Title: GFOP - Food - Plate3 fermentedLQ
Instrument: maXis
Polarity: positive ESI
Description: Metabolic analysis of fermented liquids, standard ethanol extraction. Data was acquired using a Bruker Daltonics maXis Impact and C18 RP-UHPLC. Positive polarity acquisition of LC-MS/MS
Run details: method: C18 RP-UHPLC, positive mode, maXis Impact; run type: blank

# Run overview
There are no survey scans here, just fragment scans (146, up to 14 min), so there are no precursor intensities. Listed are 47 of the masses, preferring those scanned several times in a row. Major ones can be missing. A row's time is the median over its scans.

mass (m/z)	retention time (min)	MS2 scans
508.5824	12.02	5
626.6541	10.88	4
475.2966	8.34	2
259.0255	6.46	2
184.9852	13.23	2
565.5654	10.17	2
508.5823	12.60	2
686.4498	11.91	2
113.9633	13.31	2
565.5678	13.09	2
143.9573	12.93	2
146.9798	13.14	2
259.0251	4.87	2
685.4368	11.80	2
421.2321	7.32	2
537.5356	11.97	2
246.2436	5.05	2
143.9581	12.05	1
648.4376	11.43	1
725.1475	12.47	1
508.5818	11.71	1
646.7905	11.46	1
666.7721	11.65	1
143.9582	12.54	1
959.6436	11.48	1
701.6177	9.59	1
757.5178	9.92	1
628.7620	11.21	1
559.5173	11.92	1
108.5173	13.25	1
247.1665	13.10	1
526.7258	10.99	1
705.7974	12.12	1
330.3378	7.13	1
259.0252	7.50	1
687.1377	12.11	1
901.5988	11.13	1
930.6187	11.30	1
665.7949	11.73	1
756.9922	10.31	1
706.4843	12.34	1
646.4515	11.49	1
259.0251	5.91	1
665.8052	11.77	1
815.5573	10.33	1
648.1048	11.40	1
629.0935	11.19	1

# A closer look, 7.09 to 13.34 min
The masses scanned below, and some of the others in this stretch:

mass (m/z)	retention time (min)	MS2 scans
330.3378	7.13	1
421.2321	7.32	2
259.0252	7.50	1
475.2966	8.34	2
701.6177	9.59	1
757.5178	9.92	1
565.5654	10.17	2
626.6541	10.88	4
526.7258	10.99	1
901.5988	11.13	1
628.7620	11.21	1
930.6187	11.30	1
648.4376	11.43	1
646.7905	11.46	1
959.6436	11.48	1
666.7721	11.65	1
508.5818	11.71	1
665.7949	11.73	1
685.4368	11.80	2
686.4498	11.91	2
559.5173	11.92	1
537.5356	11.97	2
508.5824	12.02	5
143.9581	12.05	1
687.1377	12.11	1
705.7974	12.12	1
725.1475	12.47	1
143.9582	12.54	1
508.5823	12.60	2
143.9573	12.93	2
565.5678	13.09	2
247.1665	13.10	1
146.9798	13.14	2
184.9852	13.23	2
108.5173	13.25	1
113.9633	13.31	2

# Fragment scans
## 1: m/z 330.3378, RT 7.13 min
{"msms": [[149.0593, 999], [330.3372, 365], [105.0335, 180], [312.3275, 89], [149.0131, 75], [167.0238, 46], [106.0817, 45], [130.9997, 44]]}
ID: C20H44NO2+; most likely C20H40O2 as [M+NH4]+. No structure assigned.

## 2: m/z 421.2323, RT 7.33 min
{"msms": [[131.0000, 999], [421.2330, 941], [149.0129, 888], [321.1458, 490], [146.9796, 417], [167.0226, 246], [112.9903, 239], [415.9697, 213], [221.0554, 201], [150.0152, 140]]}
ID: Tentative composition C18H39NaO7P+.

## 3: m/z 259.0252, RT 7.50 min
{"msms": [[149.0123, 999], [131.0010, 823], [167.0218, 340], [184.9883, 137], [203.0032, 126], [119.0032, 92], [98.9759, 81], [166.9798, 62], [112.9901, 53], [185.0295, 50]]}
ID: Likely metal adduct ion. Estimated probability 0.82.

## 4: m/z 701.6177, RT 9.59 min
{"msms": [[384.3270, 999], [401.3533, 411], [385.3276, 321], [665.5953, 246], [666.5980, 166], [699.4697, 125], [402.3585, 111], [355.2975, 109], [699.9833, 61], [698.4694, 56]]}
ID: Tentative composition C44H81N2O4+. Estimated probability 0.67. Likely class: Fatty Acyls.
Annotated peaks:
- m/z 384.3270 C26H42NO+
- m/z 401.3533 C26H45N2O+
- m/z 665.5953 C44H77N2O2+ (2 H2O lost)
Structure candidates for C44H80N2O4 [M+H]+, most likely first:
- 0.28 CCCCCCC(O)CCCCCCCCCCC(=O)NCc1cccc(CNC(=O)CCCCCCCCCCC(O)CCCCCC)c1
- 0.17 CCCCCCC(O)CCCCCCCCCCC(=O)NCc1ccc(CNC(=O)CCCCCCCCCCC(O)CCCCCC)cc1
- 0.03 CCCCCCCC(O)CCCCCCCCCC(=O)NCc1cccc(CNC(=O)CCCCCCCCCC(O)CCCCCCC)c1
- 0.52 not listed

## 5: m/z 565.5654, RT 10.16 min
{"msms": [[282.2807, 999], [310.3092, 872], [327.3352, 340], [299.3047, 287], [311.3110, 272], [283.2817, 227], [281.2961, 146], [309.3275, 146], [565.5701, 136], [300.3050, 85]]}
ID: [M+H]+ of C36H72N2O2; a weak lead is N-[2-(hexadecanoylamino)ethyl]octadecanamide, CCCCCCCCCCCCCCCCCC(=O)NCCNC(=O)CCCCCCCCCCCCCCC or something close to it. Estimated probability 0.52. Likely class: Fatty Acyls.
Annotated peaks:
- m/z 281.2961 C18H37N2+
- m/z 282.2807 C18H36NO+
- m/z 299.3047 C18H39N2O+
- m/z 309.3275 C20H41N2+
- m/z 310.3092 C20H40NO+
- m/z 327.3352 C20H43N2O+
- m/z 565.5701 C36H73N2O2+ (precursor)
Structure candidates for C36H72N2O2 [M+H]+, most likely first:
- 0.43 N-[2-(hexadecanoylamino)ethyl]octadecanamide, CCCCCCCCCCCCCCCCCC(=O)NCCNC(=O)CCCCCCCCCCCCCCC
- 0.57 not listed

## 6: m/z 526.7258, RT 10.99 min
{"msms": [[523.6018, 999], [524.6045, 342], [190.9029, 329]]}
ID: Likely inorganic or metal-containing ion. Estimated probability 0.80.

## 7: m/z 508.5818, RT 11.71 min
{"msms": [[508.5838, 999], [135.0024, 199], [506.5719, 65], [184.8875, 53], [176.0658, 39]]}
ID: Tentative composition C35H74N+.

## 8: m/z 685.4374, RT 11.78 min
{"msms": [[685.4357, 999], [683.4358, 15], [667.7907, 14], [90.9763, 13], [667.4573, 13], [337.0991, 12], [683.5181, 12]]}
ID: Composition C42H63NaO4P+; not identified further. This ion alone may not settle the call.

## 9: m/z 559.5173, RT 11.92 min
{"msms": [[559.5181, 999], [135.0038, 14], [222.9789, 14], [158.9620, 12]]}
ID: Composition C34H68N2NaO2+; not identified further. This ion alone may not settle the call.

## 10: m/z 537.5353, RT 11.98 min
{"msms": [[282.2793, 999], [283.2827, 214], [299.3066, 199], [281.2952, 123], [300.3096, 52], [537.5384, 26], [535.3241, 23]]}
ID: [M+H]+ of C34H68N2O2; a weak lead is N-[2-(hexadecanoylamino)ethyl]hexadecanamide, CCCCCCCCCCCCCCCC(=O)NCCNC(=O)CCCCCCCCCCCCCCC or something close to it. Estimated probability 0.68. Likely class: Fatty Acyls.
Annotated peaks:
- m/z 281.2952 C18H37N2+
- m/z 282.2793 C18H36NO+
- m/z 299.3066 C18H39N2O+
- m/z 537.5384 C34H69N2O2+ (precursor)

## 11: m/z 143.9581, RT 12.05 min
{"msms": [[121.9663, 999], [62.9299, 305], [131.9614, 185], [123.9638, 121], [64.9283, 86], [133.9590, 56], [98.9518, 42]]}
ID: Likely inorganic or metal-containing ion. Estimated probability 0.80.

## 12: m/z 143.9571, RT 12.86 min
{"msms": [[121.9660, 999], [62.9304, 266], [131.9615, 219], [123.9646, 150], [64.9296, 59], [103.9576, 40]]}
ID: Likely inorganic or metal-containing ion. Estimated probability 0.80.

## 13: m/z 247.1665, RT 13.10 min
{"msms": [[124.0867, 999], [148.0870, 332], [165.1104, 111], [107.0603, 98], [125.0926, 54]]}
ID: Tentative composition C12H19N6+. Estimated probability 0.74.
Annotated peaks:
- m/z 107.0603 C6H7N2+ (C6H12N4 lost)
- m/z 124.0867 C6H10N3+ (C6H9N3 lost)
- m/z 148.0870 C8H10N3+ (C4H9N3 lost)

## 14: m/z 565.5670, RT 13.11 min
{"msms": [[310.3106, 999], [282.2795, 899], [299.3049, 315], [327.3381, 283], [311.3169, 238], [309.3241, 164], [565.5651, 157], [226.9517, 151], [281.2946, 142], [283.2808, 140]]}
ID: [M+H]+ of C36H72N2O2; a weak lead is N-[2-(hexadecanoylamino)ethyl]octadecanamide, CCCCCCCCCCCCCCCCCC(=O)NCCNC(=O)CCCCCCCCCCCCCCC or something close to it. Estimated probability 0.57.
Annotated peaks:
- m/z 281.2946 C18H37N2+
- m/z 282.2795 C18H36NO+
- m/z 299.3049 C18H39N2O+
- m/z 310.3106 C20H40NO+
- m/z 327.3381 C20H43N2O+
- m/z 565.5651 C36H73N2O2+ (precursor)

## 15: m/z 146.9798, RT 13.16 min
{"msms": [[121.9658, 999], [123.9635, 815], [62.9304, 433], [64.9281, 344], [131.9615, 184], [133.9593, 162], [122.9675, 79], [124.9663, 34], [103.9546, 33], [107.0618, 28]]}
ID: Likely inorganic or metal-containing ion. Estimated probability 0.80.

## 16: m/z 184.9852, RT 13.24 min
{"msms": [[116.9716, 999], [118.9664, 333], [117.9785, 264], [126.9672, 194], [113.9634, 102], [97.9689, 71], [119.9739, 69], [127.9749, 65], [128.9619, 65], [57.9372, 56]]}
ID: Likely inorganic or metal-containing ion. Estimated probability 0.80.

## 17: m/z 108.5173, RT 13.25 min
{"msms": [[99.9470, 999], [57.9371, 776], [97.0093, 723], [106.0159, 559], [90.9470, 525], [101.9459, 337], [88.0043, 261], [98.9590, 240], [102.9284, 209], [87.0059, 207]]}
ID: Likely inorganic or metal-containing ion. A better scan would help confirm this. Estimated probability 0.78.

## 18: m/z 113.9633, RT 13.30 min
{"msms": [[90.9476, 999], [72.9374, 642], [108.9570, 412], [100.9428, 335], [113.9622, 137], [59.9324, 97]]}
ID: Likely inorganic or metal-containing ion. Estimated probability 0.80.

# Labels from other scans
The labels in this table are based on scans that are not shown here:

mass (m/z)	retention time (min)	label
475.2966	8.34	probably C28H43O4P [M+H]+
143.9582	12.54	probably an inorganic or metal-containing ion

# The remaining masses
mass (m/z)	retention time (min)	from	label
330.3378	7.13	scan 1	probably C20H40O2 [M+NH4]+
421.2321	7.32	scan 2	tentatively C18H39NaO7P+
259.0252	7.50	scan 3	probably a metal adduct ion
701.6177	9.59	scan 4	tentatively C44H81N2O4+
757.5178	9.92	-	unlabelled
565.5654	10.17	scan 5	tentatively N-[2-(hexadecanoylamino)ethyl]octadecanamide or an isomer, C36H72N2O2 [M+H]+, usually a lab contaminant
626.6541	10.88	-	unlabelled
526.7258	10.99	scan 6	probably an inorganic or metal-containing ion
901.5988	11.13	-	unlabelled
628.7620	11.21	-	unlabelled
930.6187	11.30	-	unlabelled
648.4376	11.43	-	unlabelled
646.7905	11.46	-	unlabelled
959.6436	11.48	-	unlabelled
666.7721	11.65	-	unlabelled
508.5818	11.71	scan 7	tentatively C35H74N+
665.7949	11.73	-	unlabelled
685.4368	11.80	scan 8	probably C42H63NaO4P+
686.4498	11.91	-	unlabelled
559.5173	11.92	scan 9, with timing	probably [M+Na]+ of the molecule that gives 537.5356 (tentatively N-[2-(hexadecanoylamino)ethyl]hexadecanamide or an isomer), usually a lab contaminant
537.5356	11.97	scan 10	tentatively N-[2-(hexadecanoylamino)ethyl]hexadecanamide or an isomer, C34H68N2O2 [M+H]+, usually a lab contaminant
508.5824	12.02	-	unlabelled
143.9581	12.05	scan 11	probably an inorganic or metal-containing ion
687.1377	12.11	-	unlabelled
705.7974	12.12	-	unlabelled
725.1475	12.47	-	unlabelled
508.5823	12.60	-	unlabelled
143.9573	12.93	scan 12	probably an inorganic or metal-containing ion
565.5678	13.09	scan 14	tentatively N-[2-(hexadecanoylamino)ethyl]octadecanamide or an isomer, C36H72N2O2 [M+H]+, usually a lab contaminant
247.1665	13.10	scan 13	tentatively C12H19N6+
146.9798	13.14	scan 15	probably an inorganic or metal-containing ion
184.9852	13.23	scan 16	probably an inorganic or metal-containing ion
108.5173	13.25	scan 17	probably an inorganic or metal-containing ion
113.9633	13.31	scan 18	probably an inorganic or metal-containing ion

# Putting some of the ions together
- At 11.97 min, 2 masses probably come from one molecule, tentatively N-[2-(hexadecanoylamino)ethyl]hexadecanamide or an isomer (C34H68N2O2), usually a lab contaminant: 537.5356 [M+H]+ and 559.5173 [M+Na]+.